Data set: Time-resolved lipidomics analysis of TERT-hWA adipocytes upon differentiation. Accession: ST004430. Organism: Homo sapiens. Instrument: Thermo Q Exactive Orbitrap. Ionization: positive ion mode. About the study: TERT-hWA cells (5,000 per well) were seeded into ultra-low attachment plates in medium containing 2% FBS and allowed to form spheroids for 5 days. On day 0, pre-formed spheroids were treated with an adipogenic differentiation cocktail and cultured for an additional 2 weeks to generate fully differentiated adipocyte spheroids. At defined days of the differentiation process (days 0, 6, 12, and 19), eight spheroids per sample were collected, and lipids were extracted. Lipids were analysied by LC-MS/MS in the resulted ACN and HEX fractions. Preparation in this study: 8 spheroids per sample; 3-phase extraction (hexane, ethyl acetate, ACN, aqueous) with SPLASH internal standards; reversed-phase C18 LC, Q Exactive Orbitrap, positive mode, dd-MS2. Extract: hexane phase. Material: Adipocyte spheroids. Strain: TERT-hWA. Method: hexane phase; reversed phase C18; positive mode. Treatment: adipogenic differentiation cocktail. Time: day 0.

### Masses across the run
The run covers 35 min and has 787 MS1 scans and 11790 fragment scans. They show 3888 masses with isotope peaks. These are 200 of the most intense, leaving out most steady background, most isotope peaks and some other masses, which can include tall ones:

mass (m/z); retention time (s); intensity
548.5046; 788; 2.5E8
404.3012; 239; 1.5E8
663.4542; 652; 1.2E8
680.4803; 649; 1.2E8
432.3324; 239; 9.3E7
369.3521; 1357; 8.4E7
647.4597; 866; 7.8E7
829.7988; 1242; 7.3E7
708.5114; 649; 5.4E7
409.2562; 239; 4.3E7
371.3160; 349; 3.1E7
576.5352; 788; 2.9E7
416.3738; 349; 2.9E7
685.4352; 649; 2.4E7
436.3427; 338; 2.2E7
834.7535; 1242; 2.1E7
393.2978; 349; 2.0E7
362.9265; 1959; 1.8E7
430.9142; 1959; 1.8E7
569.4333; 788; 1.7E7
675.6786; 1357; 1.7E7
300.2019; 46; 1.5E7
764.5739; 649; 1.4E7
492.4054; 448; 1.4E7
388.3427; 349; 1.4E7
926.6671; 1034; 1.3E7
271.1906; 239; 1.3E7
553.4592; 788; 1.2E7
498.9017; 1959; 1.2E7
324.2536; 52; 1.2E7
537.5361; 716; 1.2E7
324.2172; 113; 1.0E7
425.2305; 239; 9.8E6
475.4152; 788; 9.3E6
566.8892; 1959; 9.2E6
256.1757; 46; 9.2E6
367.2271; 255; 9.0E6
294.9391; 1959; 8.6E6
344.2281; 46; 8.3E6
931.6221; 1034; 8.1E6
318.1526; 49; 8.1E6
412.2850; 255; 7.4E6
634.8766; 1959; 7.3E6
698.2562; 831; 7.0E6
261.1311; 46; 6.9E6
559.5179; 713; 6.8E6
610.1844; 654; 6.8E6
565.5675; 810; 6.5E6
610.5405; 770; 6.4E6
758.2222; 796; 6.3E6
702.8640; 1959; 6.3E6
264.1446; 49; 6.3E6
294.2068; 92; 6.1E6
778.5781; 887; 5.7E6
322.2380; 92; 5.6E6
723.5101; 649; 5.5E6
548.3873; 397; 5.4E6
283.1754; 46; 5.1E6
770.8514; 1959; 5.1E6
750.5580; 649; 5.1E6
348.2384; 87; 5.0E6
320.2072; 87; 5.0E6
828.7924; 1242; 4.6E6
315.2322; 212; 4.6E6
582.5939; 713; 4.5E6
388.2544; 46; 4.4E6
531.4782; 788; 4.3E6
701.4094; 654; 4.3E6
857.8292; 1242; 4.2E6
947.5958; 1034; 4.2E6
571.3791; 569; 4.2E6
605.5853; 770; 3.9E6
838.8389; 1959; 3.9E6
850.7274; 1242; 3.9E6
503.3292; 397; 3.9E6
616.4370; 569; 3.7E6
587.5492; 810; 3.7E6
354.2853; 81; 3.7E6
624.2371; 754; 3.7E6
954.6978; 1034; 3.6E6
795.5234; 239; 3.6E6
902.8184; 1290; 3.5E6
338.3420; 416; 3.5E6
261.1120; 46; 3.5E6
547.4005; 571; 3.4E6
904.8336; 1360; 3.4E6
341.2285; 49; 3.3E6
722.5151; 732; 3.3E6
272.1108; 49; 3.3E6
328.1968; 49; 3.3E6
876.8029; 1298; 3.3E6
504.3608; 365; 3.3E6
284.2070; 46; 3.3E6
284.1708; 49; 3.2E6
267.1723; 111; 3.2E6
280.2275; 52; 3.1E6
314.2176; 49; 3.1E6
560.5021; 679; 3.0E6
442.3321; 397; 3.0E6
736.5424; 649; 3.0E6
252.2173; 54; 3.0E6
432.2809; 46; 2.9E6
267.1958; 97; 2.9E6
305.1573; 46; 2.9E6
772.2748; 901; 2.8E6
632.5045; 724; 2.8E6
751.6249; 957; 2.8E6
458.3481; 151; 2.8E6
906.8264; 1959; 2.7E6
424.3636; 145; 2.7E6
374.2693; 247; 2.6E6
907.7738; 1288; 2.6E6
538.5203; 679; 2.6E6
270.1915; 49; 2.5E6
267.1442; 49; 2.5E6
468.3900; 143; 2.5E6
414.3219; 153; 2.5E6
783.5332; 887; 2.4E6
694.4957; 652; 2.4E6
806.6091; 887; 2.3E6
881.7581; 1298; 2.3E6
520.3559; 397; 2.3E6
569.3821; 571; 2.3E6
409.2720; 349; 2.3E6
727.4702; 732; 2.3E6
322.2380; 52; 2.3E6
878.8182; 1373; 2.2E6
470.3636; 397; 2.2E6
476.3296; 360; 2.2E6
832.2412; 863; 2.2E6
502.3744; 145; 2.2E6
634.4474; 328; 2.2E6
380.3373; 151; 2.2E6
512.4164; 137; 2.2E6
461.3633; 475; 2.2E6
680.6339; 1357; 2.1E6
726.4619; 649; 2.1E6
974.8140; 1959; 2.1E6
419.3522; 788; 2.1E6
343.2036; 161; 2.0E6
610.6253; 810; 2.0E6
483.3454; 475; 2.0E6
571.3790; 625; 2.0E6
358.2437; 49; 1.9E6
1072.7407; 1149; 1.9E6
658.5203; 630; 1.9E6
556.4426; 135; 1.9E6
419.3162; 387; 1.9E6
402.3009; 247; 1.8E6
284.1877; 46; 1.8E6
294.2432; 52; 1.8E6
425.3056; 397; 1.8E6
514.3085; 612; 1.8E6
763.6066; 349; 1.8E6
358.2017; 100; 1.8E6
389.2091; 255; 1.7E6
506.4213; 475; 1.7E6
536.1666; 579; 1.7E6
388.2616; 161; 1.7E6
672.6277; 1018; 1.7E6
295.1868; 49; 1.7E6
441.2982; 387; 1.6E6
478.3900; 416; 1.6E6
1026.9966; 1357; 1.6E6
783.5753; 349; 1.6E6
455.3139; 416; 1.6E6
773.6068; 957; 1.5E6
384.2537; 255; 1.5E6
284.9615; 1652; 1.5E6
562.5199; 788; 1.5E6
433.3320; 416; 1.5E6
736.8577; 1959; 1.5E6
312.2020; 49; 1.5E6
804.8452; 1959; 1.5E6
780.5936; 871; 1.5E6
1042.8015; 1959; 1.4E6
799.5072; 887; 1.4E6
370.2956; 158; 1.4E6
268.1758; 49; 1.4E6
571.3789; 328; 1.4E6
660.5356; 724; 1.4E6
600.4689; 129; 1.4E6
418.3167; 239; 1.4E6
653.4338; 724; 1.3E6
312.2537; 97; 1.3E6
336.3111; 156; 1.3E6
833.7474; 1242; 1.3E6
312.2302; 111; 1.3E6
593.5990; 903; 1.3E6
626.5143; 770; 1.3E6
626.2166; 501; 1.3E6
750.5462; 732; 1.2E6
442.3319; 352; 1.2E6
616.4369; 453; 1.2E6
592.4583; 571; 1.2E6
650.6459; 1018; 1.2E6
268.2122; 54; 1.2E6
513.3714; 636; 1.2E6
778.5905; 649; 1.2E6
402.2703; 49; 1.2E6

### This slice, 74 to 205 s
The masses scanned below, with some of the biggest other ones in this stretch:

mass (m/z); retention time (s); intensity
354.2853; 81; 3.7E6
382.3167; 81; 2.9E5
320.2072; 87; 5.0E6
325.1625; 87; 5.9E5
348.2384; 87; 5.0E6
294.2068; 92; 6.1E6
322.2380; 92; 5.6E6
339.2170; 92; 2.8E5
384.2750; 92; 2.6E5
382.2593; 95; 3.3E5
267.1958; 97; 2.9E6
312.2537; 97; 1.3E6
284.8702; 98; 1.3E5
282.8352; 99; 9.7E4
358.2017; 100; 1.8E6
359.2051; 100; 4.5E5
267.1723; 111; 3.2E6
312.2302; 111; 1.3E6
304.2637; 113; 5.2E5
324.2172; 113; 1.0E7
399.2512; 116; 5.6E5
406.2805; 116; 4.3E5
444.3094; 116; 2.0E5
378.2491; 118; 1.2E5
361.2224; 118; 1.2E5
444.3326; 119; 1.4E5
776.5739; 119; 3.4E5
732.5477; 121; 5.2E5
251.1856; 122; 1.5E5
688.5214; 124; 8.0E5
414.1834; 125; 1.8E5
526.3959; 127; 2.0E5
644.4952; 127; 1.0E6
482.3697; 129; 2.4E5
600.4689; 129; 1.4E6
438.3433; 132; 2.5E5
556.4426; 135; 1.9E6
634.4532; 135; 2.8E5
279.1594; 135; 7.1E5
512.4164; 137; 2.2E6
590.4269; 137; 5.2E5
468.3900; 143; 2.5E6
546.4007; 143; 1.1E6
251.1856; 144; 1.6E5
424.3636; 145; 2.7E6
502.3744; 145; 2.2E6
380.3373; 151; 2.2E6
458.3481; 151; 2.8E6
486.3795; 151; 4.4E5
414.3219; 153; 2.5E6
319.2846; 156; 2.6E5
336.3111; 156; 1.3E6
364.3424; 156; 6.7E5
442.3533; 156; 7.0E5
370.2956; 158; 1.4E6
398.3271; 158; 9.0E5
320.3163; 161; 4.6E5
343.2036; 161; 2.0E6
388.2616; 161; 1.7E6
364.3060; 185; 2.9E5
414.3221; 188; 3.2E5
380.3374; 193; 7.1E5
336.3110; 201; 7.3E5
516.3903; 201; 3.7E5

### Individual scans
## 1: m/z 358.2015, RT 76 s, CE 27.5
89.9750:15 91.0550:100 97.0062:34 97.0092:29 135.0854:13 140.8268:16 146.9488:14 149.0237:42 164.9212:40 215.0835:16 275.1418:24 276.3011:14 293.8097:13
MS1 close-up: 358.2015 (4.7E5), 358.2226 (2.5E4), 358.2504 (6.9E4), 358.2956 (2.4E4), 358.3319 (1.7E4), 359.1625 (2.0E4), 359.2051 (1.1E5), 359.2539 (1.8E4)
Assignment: Tentative composition C21H28NO4+. This scan alone may not settle the call. Some main peaks are unassigned, so the spectrum may be mixed.

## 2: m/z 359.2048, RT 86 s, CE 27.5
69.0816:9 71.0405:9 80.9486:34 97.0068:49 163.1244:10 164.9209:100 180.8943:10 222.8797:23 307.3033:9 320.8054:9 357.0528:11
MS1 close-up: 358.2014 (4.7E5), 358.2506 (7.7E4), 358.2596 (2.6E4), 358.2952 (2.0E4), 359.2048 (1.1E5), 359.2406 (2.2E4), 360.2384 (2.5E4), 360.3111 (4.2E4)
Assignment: Tentative composition C21H28NO4+. What was isolated is the M+1 isotope of that ion.

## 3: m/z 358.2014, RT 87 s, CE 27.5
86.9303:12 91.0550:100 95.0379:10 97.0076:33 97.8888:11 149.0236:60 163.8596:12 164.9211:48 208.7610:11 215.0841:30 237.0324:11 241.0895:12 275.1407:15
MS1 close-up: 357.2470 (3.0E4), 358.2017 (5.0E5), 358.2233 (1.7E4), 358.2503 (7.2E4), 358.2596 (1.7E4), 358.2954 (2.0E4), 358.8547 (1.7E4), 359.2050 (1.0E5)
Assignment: Tentative composition C21H28NO4+. This scan alone may not settle the call.

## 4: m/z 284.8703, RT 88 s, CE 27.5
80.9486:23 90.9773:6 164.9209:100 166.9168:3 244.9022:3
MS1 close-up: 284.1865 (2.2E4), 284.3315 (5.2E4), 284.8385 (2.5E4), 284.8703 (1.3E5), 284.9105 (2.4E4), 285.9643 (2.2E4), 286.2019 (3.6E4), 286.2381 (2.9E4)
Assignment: Likely inorganic or metal-containing ion. The spectrum may be mixed.

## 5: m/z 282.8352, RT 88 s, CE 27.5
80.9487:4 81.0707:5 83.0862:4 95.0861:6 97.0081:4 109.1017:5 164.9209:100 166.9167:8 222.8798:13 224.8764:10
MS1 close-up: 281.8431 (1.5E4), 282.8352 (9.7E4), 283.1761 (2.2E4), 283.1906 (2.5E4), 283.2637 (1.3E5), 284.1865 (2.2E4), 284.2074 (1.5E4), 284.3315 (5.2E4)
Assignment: Likely inorganic or metal-containing ion. The spectrum may be mixed.

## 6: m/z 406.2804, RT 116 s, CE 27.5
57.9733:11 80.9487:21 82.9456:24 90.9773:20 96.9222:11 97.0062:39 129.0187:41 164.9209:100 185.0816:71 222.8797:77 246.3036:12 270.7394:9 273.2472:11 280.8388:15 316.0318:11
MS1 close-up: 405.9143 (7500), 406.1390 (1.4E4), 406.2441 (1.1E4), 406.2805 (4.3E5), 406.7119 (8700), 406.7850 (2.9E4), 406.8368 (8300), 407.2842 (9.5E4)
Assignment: Tentative composition C20H40NO7+. Some main peaks are unassigned, so the spectrum may be mixed.

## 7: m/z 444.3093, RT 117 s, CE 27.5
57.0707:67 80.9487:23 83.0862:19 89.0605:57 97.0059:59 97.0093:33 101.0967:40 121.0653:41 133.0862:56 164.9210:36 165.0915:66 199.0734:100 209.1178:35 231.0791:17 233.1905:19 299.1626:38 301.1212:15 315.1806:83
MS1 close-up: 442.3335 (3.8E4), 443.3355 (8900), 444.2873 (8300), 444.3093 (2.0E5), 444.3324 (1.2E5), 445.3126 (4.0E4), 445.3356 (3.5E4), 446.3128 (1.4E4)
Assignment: Tentative composition C20H47NO7P+. This scan alone may not settle the call.
Peak formulas, by exact mass: 299.1626 C12H28O6P+ | 233.1905 C16H25O+ | 231.0791 C10H16O4P+ | 209.1178 C12H17O3+ | 199.0734 C6H16O5P+ | 165.0915 C10H13O2+ | 133.0862 C6H13O3+ | 121.0653 C8H9O+ | 101.0967 C6H13O+ | 97.0059 CH6O3P+ | 89.0605 C4H9O2+ | 83.0862 C6H11+ | 57.0707 C4H9+

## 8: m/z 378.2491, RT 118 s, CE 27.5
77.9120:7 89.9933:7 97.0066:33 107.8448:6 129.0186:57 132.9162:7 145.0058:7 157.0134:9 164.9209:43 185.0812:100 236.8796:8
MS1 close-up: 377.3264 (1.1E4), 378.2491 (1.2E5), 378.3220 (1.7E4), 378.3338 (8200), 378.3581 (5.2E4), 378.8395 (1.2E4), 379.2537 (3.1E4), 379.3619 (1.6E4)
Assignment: [M+NH4]+ of C18H32O7; probably Tributyl citrate, CCCCOC(=O)CC(O)(CC(=O)OCCCC)C(=O)OCCCC or a near isomer.
Peak formulas, by exact mass: 185.0812 C9H13O4+ | 157.0134 C6H5O5+ | 129.0186 C5H5O4+
Structure candidates for C18H32O7 [M+NH4]+, most likely first: Tributyl citrate, CCCCOC(=O)CC(O)(CC(=O)OCCCC)C(=O)OCCCC (0.33) | tris(2-methylpropyl) 2-hydroxypropane-1,2,3-tricarboxylate, CC(C)COC(=O)CC(O)(CC(=O)OCC(C)C)C(=O)OCC(C)C (0.10) | tributyl 1-hydroxypropane-1,2,3-tricarboxylate, CCCCOC(=O)CC(C(=O)OCCCC)C(O)C(=O)OCCCC (0.05) | dibutyl 2-(1-butylperoxyethenyl)-2-hydroxybutanedioate, C=C(OOCCCC)C(O)(CC(=O)OCCCC)C(=O)OCCCC (0.04) | other (0.48)

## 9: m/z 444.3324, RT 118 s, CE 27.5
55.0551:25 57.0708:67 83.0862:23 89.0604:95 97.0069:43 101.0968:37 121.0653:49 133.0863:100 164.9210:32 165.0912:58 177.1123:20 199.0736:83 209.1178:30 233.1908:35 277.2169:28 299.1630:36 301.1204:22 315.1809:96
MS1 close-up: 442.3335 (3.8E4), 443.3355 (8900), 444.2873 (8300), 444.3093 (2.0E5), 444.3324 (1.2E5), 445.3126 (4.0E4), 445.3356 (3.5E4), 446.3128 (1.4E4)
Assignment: [M+NH4]+ of C24H42O6; a weak lead is CC(C)(C)CC(C)(C)c1ccc(OCCOCCOCCOCCOCCO)cc1 or something close to it. This scan alone may not settle the call. The spectrum may be mixed.
Peak formulas, by exact mass: 315.1809 C16H27O6+ | 233.1908 C16H25O+ | 209.1178 C12H17O3+ | 165.0912 C10H13O2+ | 121.0653 C8H9O+ | 101.0968 C6H13O+ | 83.0862 C6H11+ | 57.0708 C4H9+ | 55.0551 C4H7+
Structure candidates for C24H42O6 [M+NH4]+, most likely first: CC(C)(C)CC(C)(C)c1ccc(OCCOCCOCCOCCOCCO)cc1 (0.39) | other (0.61)

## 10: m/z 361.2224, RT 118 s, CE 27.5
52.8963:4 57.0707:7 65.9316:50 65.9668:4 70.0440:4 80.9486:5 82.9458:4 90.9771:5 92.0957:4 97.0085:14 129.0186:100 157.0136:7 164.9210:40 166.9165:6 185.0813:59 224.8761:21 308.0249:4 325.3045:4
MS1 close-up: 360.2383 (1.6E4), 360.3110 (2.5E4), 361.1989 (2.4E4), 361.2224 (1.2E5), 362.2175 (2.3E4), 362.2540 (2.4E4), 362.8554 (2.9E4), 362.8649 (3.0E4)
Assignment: [M+H]+ of C18H32O7; a weak lead is Tributyl citrate, CCCCOC(=O)CC(O)(CC(=O)OCCCC)C(=O)OCCCC or something close to it. This ion alone may not settle the call.
Peak formulas, by exact mass: 185.0813 C9H13O4+ | 157.0136 C6H5O5+ | 129.0186 C5H5O4+ | 57.0707 C4H9+

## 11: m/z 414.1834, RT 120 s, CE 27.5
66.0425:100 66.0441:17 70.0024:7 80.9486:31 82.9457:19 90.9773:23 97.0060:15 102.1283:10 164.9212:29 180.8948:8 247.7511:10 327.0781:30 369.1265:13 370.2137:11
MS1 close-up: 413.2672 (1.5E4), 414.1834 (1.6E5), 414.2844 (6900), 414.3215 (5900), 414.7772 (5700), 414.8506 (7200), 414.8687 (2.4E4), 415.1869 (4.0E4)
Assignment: Neutral losses: C2H7N to 369.1265. By mass alone: 102.1283 C6H16N+.

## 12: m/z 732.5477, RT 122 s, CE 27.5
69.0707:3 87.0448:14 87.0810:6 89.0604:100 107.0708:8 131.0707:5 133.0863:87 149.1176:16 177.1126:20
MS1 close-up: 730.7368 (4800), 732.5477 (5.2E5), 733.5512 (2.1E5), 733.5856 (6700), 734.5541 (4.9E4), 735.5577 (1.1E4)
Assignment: [M+NH4]+ of C36H74O13; a weak lead is CCCCCCCCCCCCOCCOCCOCCOCCOCCOCCOCCOCCOCCOCCOCCOCCO or something close to it.
Peak formulas, by exact mass: 177.1126 C8H17O4+ | 149.1176 C7H17O3+ | 133.0863 C6H13O3+ | 131.0707 C6H11O3+ | 107.0708 C4H11O3+ | 89.0604 C4H9O2+ | 87.0810 C5H11O+ | 87.0448 C4H7O2+

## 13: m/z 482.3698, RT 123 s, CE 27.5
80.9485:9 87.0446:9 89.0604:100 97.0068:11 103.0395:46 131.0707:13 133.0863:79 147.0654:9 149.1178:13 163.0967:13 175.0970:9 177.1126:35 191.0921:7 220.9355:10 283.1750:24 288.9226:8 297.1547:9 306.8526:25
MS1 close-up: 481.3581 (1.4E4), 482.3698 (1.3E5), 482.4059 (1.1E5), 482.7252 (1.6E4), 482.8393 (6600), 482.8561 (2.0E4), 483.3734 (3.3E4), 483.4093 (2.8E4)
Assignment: C24H52NO8+; most likely C24H48O8 as [M+NH4]+. No structure assigned.
Peak formulas, by exact mass: 297.1547 C12H25O8+ | 283.1750 C12H27O7+ | 191.0921 C8H15O5+ | 177.1126 C8H17O4+ | 175.0970 C8H15O4+ | 163.0967 C7H15O4+ | 149.1178 C7H17O3+ | 147.0654 C6H11O4+ | 133.0863 C6H13O3+ | 131.0707 C6H11O3+ | 103.0395 C4H7O3+ | 89.0604 C4H9O2+ | 87.0446 C4H7O2+
Structure candidates for C24H48O8 [M+NH4]+, most likely first: 3,6,9,12,15,18-Hexaoxatriacontanoic acid, CCCCCCCCCCCCOCCOCCOCCOCCOCCOCC(=O)O (0.16) | CCCCCCCCCCCCOC(=O)COCCOCCOCCOCCOCCO (in silico) (0.08) | other (0.76)

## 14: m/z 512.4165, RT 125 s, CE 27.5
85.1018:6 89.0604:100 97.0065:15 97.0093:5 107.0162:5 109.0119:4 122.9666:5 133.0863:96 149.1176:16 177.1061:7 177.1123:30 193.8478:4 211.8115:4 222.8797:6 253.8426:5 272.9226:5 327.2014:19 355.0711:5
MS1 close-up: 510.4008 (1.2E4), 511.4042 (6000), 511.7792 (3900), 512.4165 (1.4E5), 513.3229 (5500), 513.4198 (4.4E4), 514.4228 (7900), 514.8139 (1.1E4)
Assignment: C26H58NO8+; most likely C26H54O8 as [M+NH4]+. No structure assigned.
Peak formulas, by exact mass: 327.2014 C14H31O8+ | 177.1123 C8H17O4+ | 149.1176 C7H17O3+ | 133.0863 C6H13O3+ | 89.0604 C4H9O2+ | 85.1018 C6H13+
Structure candidates for C26H54O8 [M+NH4]+, most likely first: Dodecylheptaglycol, CCCCCCCCCCCCOCCOCCOCCOCCOCCOCCOCCO (0.32) | CCCCCCCCCCC(C)OCCOCCOCCOCCOCCOCCOCCO (in silico) (0.04) | other (0.64)

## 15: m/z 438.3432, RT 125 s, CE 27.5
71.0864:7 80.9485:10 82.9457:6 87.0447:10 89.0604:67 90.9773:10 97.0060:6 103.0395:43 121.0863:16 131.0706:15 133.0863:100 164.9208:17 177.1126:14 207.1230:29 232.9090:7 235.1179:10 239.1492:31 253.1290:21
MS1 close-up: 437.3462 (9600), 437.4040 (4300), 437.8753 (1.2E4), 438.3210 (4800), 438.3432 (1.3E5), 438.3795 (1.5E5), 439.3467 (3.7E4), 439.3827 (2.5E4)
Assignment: C22H48NO7+; most likely C22H44O7 as [M+NH4]+. No structure assigned. Class: Carboxylic acids and derivatives.
Peak formulas, by exact mass: 253.1290 C10H21O7+ | 239.1492 C10H23O6+ | 235.1179 C10H19O6+ | 207.1230 C9H19O5+ | 177.1126 C8H17O4+ | 133.0863 C6H13O3+ | 131.0706 C6H11O3+ | 121.0863 C5H13O3+ | 103.0395 C4H7O3+ | 89.0604 C4H9O2+ | 87.0447 C4H7O2+ | 71.0864 C5H11+
Structure candidates for C22H44O7 [M+NH4]+, most likely first: 3,6,9,12,15-Pentaoxaheptacosanoicacid, CCCCCCCCCCCCOCCOCCOCCOCCOCC(=O)O (0.15) | CCCCCCCCCCCCOC(=O)COCCOCCOCCOCCO (in silico) (0.04) | other (0.81)

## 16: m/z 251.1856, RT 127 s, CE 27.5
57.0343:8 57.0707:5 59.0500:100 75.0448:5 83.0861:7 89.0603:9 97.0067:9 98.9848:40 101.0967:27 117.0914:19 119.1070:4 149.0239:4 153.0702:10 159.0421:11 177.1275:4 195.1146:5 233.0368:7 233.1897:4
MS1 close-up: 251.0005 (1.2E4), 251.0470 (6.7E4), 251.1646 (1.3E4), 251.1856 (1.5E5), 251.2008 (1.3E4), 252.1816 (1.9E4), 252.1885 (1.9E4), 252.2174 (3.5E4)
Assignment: C12H27O5+; most likely C12H26O5 as [M+H]+. No structure assigned.
Peak formulas, by exact mass: 119.1070 C6H15O2+ | 117.0914 C6H13O2+ | 101.0967 C6H13O+ | 89.0603 C4H9O2+ | 83.0861 C6H11+ | 75.0448 C3H7O2+ | 59.0500 C3H7O+ | 57.0707 C4H9+ | 57.0343 C3H5O+
Structure candidates for C12H26O5 [M+H]+, most likely first: Tetrapropylene glycol, CC(O)COC(C)COC(C)COC(C)CO (0.31) | 1-[2-[2-(2-hydroxypropoxy)propoxy]propoxy]propan-2-ol, CC(O)COCC(C)OCC(C)OCC(C)O (0.06) | 3-[3-[3-(3-hydroxypropoxy)propoxy]propoxy]propan-1-ol, OCCCOCCCOCCCOCCCO (0.05) | CC(O)COC(C)COCC(C)OCC(C)O (0.03) | other (0.55)

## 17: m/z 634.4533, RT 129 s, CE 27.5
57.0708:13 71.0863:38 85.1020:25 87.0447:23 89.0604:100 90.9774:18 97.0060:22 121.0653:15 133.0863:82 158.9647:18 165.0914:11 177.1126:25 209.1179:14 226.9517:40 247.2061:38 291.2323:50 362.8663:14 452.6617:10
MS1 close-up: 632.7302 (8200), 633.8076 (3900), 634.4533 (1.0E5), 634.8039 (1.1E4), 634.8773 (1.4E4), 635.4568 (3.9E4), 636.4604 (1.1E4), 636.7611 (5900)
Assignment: [M+NH4]+ of C33H60O10: Nonoxynol-9, CCCCCCCCCc1ccc(OCCOCCOCCOCCOCCOCCOCCOCCOCCO)cc1, or an isomer much like it.
Peak formulas, by exact mass: 291.2323 C19H31O2+ | 247.2061 C17H27O+ | 209.1179 C12H17O3+ | 177.1126 C8H17O4+ | 165.0914 C10H13O2+ | 133.0863 C6H13O3+ | 121.0653 C8H9O+ | 89.0604 C4H9O2+ | 87.0447 C4H7O2+ | 85.1020 C6H13+ | 71.0863 C5H11+ | 57.0708 C4H9+
Structure candidates for C33H60O10 [M+NH4]+, most likely first: Nonoxynol-9, CCCCCCCCCc1ccc(OCCOCCOCCOCCOCCOCCOCCOCCOCCO)cc1 (0.50) | CCCCCCC(C)(C)c1ccc(OCCOCCOCCOCCOCCOCCOCCOCCOCCO)cc1 (0.08) | CCC(C)CC(C)(CC)c1ccc(OCCOCCOCCOCCOCCOCCOCCOCCOCCO)cc1 (0.06) | CCC(C)CCC(CC)c1ccc(OCCOCCOCCOCCOCCOCCOCCOCCOCCO)cc1 (0.06) | other (0.30)

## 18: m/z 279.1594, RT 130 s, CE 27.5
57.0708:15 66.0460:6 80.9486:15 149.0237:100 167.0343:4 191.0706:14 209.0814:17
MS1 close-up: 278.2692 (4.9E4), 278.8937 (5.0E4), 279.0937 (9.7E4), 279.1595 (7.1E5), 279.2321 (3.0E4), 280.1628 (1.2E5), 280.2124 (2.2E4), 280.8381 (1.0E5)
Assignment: C16H23O4+; most likely C16H22O4 as [M+H]+. No structure assigned. Class: Benzene and substituted derivatives.
Peak formulas, by exact mass: 209.0814 C11H13O4+ (C5H10 lost) | 191.0706 C11H11O3+ (C5H12O lost) | 167.0343 C8H7O4+ | 149.0237 C8H5O3+ | 57.0708 C4H9+
Structure candidates for C16H22O4 [M+H]+, most likely first: 2-O-pentan-2-yl 1-O-propyl benzene-1,2-dicarboxylate, CCCOC(=O)c1ccccc1C(=O)OC(C)CCC (0.05) | Dibutyl phthalate, CCCCOC(=O)c1ccccc1C(=O)OCCCC (0.04) | Diisobutyl phthalate, CC(C)COC(=O)c1ccccc1C(=O)OCC(C)C (0.03) | other (0.88)

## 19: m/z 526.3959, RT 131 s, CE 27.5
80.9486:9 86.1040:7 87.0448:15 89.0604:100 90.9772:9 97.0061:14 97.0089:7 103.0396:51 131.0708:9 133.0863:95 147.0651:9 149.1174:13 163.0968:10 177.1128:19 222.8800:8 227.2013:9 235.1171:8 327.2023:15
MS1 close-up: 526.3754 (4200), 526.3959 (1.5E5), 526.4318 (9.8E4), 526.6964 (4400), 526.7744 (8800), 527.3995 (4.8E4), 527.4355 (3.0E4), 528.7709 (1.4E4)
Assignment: C26H56NO9+; most likely C26H52O9 as [M+NH4]+. No structure assigned.
Peak formulas, by exact mass: 327.2023 C14H31O8+ | 227.2013 C14H27O2+ | 177.1128 C8H17O4+ | 163.0968 C7H15O4+ | 149.1174 C7H17O3+ | 147.0651 C6H11O4+ | 133.0863 C6H13O3+ | 131.0708 C6H11O3+ | 103.0396 C4H7O3+ | 89.0604 C4H9O2+ | 87.0448 C4H7O2+
Structure candidates for C26H52O9 [M+NH4]+, most likely first: CCCCCCCCCCCCOCCOCCOCCOCCOCCOCCOCC(=O)O (0.17) | CCCCCCCCOCCOCCOCCOCCOCCOCCOCC(=O)OC(C)(C)C (0.06) | CCCCCCCCCCCCOC(=O)COCCOCCOCCOCCOCCOCCO (in silico) (0.04) | other (0.73)

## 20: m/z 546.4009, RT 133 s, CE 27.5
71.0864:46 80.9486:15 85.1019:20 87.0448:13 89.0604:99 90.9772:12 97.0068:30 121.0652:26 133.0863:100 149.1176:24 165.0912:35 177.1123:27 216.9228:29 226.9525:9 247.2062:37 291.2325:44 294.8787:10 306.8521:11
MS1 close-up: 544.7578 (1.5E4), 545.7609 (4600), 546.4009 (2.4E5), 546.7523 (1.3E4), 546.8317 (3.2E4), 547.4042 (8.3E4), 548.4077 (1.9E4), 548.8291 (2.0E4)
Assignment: C29H56NO8+; most likely C29H52O8 as [M+NH4]+. No structure assigned. Class: Phenol ethers.
Peak formulas, by exact mass: 291.2325 C19H31O2+ | 247.2062 C17H27O+ | 165.0912 C10H13O2+ | 149.1176 C7H17O3+ | 121.0652 C8H9O+ | 87.0448 C4H7O2+ | 85.1019 C6H13+ | 71.0864 C5H11+
Structure candidates for C29H52O8 [M+NH4]+, most likely first: CCCCCCCCCc1ccc(OCCOCCOCCOCCOCCOCCOCCO)cc1 (0.49) | CCCCCCC(C)(C)c1ccc(OCCOCCOCCOCCOCCOCCOCCO)cc1 (0.06) | CCC(C)CCC(CC)c1ccc(OCCOCCOCCOCCOCCOCCOCCO)cc1 (0.05) | CC(C)CCCCCCc1ccc(OCCOCCOCCOCCOCCOCCOCCO)cc1 (0.03) | other (0.37)

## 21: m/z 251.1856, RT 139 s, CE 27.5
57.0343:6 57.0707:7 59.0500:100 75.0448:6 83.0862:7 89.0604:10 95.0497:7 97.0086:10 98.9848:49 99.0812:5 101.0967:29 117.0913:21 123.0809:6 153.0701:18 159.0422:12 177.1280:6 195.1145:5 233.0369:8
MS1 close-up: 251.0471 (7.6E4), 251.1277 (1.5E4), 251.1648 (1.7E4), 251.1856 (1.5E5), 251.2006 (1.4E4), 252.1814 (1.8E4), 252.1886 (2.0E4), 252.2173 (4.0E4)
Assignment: C12H27O5+; most likely C12H26O5 as [M+H]+. No structure assigned.
Peak formulas, by exact mass: 123.0809 C8H11O+ | 117.0913 C6H13O2+ | 101.0967 C6H13O+ | 99.0812 C6H11O+ | 95.0497 C6H7O+ | 89.0604 C4H9O2+ | 83.0862 C6H11+ | 75.0448 C3H7O2+ | 59.0500 C3H7O+ | 57.0707 C4H9+ | 57.0343 C3H5O+
Structure candidates for C12H26O5 [M+H]+, most likely first: Tetrapropylene glycol, CC(O)COC(C)COC(C)COC(C)CO (0.31) | 1-[2-[2-(2-hydroxypropoxy)propoxy]propoxy]propan-2-ol, CC(O)COCC(C)OCC(C)OCC(C)O (0.06) | 3-[3-[3-(3-hydroxypropoxy)propoxy]propoxy]propan-1-ol, OCCCOCCCOCCCOCCCO (0.05) | CC(O)COC(C)COCC(C)OCC(C)O (0.03) | other (0.55)

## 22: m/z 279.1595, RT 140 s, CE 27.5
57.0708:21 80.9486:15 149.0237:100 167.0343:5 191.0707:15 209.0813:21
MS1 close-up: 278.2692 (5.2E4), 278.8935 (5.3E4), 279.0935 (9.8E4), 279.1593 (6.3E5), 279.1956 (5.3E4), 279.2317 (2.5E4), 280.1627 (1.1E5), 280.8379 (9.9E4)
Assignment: C16H23O4+; most likely C16H22O4 as [M+H]+. No structure assigned. Class: Benzene and substituted derivatives.
Peak formulas, by exact mass: 209.0813 C11H13O4+ (C5H10 lost) | 191.0707 C11H11O3+ (C5H12O lost) | 167.0343 C8H7O4+ | 149.0237 C8H5O3+ | 57.0708 C4H9+
Structure candidates for C16H22O4 [M+H]+, most likely first: 2-O-pentan-2-yl 1-O-propyl benzene-1,2-dicarboxylate, CCCOC(=O)c1ccccc1C(=O)OC(C)CCC (0.06) | Dibutyl phthalate, CCCCOC(=O)c1ccccc1C(=O)OCCCC (0.04) | Diisobutyl phthalate, CC(C)COC(=O)c1ccccc1C(=O)OCC(C)C (0.03) | other (0.87)

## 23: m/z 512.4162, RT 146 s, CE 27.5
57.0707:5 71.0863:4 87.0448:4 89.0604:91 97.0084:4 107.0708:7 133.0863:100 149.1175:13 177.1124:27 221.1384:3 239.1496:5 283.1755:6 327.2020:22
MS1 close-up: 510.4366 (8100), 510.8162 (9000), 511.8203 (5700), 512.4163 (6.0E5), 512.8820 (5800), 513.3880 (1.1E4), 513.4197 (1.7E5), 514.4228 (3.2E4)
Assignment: C26H58NO8+; most likely C26H54O8 as [M+NH4]+. No structure assigned.
Peak formulas, by exact mass: 327.2020 C14H31O8+ | 283.1755 C12H27O7+ | 239.1496 C10H23O6+ | 177.1124 C8H17O4+ | 149.1175 C7H17O3+ | 133.0863 C6H13O3+ | 107.0708 C4H11O3+ | 89.0604 C4H9O2+ | 57.0707 C4H9+
Structure candidates for C26H54O8 [M+NH4]+, most likely first: Dodecylheptaglycol, CCCCCCCCCCCCOCCOCCOCCOCCOCCOCCOCCO (0.32) | CCCCCCCCCCC(C)OCCOCCOCCOCCOCCOCCOCCO (in silico) (0.04) | other (0.64)

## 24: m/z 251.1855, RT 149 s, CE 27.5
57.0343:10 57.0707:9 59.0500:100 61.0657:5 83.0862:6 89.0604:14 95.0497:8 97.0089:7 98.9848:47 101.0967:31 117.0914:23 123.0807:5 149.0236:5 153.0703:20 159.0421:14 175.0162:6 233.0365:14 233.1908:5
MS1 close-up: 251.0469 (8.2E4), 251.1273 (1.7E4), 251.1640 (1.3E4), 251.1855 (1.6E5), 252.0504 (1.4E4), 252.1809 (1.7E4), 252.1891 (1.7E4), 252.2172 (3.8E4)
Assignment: C12H27O5+; most likely C12H26O5 as [M+H]+. No structure assigned. Class: Organooxygen compounds.
Peak formulas, by exact mass: 123.0807 C8H11O+ | 117.0914 C6H13O2+ | 101.0967 C6H13O+ | 95.0497 C6H7O+ | 89.0604 C4H9O2+ | 83.0862 C6H11+ | 61.0657 C3H9O+ | 59.0500 C3H7O+ | 57.0707 C4H9+ | 57.0343 C3H5O+
Structure candidates for C12H26O5 [M+H]+, most likely first: Tetrapropylene glycol, CC(O)COC(C)COC(C)COC(C)CO (0.31) | 1-[2-[2-(2-hydroxypropoxy)propoxy]propoxy]propan-2-ol, CC(O)COCC(C)OCC(C)OCC(C)O (0.06) | 3-[3-[3-(3-hydroxypropoxy)propoxy]propoxy]propan-1-ol, OCCCOCCCOCCCOCCCO (0.05) | CC(O)COC(C)COCC(C)OCC(C)O (0.03) | other (0.55)

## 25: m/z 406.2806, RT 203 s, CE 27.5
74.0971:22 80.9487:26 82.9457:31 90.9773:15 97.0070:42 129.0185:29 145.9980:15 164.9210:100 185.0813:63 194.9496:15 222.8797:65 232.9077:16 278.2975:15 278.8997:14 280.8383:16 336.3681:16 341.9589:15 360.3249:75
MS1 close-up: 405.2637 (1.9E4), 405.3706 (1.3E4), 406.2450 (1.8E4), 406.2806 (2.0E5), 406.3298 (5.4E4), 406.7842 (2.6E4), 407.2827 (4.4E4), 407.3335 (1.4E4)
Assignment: Tentative composition C20H40NO7+. The call may need more than this one scan. Some main peaks are unassigned, so the spectrum may be mixed.

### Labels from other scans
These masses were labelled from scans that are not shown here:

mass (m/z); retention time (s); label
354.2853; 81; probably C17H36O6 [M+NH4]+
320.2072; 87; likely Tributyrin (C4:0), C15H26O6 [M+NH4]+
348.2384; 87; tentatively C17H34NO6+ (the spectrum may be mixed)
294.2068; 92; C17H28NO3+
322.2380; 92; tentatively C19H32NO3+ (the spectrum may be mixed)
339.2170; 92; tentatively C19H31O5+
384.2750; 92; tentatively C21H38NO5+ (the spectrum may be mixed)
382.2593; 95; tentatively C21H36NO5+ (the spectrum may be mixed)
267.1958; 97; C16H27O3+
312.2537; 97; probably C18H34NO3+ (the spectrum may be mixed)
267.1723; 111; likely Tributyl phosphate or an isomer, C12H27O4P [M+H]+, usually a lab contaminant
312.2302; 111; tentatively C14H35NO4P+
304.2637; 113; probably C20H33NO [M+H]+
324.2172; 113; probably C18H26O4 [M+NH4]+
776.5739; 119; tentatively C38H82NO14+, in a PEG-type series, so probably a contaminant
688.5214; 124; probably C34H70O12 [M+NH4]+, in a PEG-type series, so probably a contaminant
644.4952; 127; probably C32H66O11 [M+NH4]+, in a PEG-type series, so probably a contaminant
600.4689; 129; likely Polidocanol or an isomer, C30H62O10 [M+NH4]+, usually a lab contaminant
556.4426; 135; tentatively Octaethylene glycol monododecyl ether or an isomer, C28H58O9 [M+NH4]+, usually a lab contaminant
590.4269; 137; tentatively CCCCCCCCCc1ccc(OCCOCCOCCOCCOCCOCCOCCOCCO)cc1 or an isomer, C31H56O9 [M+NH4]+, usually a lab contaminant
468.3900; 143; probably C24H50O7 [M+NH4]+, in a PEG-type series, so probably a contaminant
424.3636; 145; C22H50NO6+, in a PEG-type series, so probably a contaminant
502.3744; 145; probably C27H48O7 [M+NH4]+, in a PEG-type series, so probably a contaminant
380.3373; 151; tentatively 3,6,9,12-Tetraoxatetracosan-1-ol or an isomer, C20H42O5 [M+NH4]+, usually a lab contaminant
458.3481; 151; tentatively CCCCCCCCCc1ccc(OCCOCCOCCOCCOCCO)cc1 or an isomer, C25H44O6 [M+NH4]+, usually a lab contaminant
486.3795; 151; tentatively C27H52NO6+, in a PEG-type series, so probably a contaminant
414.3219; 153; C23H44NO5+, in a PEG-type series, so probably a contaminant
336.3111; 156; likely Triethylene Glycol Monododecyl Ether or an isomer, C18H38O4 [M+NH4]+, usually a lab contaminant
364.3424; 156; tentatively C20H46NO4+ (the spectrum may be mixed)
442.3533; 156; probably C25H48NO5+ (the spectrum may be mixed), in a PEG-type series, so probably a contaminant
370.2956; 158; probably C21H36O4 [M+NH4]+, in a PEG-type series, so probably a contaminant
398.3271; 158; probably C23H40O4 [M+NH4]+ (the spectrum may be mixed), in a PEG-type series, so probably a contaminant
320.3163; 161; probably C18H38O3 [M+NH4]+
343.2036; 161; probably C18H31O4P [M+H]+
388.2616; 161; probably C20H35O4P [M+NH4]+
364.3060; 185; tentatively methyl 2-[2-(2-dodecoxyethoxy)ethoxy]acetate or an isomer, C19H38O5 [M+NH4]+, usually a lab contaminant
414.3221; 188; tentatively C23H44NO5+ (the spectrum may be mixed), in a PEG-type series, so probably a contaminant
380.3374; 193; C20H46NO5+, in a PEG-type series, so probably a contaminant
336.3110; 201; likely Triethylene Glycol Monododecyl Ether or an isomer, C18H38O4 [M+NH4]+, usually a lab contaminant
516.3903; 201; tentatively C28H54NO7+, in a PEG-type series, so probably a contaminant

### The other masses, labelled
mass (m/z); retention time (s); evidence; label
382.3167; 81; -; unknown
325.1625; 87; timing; probably [M+Na]+ of the molecule that gives 320.2072 (likely Tributyrin (C4:0))
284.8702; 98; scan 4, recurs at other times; probably an inorganic or metal-containing ion (perhaps background, or a peak's tail)
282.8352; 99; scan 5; probably an inorganic or metal-containing ion
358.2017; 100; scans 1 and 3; tentatively C21H28NO4+ (the spectrum may be mixed)
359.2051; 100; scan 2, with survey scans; probably an isotope peak of 358.2017
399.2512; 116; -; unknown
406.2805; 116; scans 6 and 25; tentatively C20H40NO7+ (the spectrum may be mixed)
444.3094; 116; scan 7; tentatively C20H47NO7P+
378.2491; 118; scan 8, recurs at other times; likely Tributyl citrate or an isomer, C18H32O7 [M+NH4]+, usually a lab contaminant (perhaps background, or a peak's tail)
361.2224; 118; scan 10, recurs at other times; tentatively Tributyl citrate or an isomer, C18H32O7 [M+H]+, usually a lab contaminant (perhaps background, or a peak's tail)
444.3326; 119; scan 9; tentatively CC(C)(C)CC(C)(C)c1ccc(OCCOCCOCCOCCOCCO)cc1 or an isomer, C24H42O6 [M+NH4]+ (the spectrum may be mixed), usually a lab contaminant
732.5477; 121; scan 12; tentatively CCCCCCCCCCCCOCCOCCOCCOCCOCCOCCOCCOCCOCCOCCOCCOCCO or an isomer, C36H74O13 [M+NH4]+, usually a lab contaminant
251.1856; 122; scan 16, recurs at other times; probably C12H26O5 [M+H]+ (perhaps background, or a peak's tail)
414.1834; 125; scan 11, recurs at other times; unknown (perhaps background, or a peak's tail)
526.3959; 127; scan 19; probably C26H52O9 [M+NH4]+, in a PEG-type series, so probably a contaminant
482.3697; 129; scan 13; probably C24H48O8 [M+NH4]+, in a PEG-type series, so probably a contaminant
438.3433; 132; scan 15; probably C22H44O7 [M+NH4]+, in a PEG-type series, so probably a contaminant
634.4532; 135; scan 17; Nonoxynol-9 or an isomer, C33H60O10 [M+NH4]+, usually a lab contaminant
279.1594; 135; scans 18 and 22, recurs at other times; probably C16H22O4 [M+H]+ (perhaps background, or a peak's tail)
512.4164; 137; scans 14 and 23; probably C26H54O8 [M+NH4]+, in a PEG-type series, so probably a contaminant
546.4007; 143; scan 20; probably C29H52O8 [M+NH4]+, in a PEG-type series, so probably a contaminant
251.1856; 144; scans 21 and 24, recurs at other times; probably C12H26O5 [M+H]+ (perhaps background, or a peak's tail)
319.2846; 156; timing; probably [M+H]+ of the molecule that gives 336.3111 (likely Triethylene Glycol Monododecyl Ether or an isomer), usually a lab contaminant

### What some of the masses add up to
- At 87 s, 2 masses probably come from one molecule, likely Tributyrin (C4:0) (C15H26O6): 320.2072 [M+NH4]+ and 325.1625 [M+Na]+.
- At 156 s, 2 masses probably come from one molecule, likely Triethylene Glycol Monododecyl Ether or an isomer (C18H38O4), usually a lab contaminant: 336.3111 [M+NH4]+ and 319.2846 [M+H]+.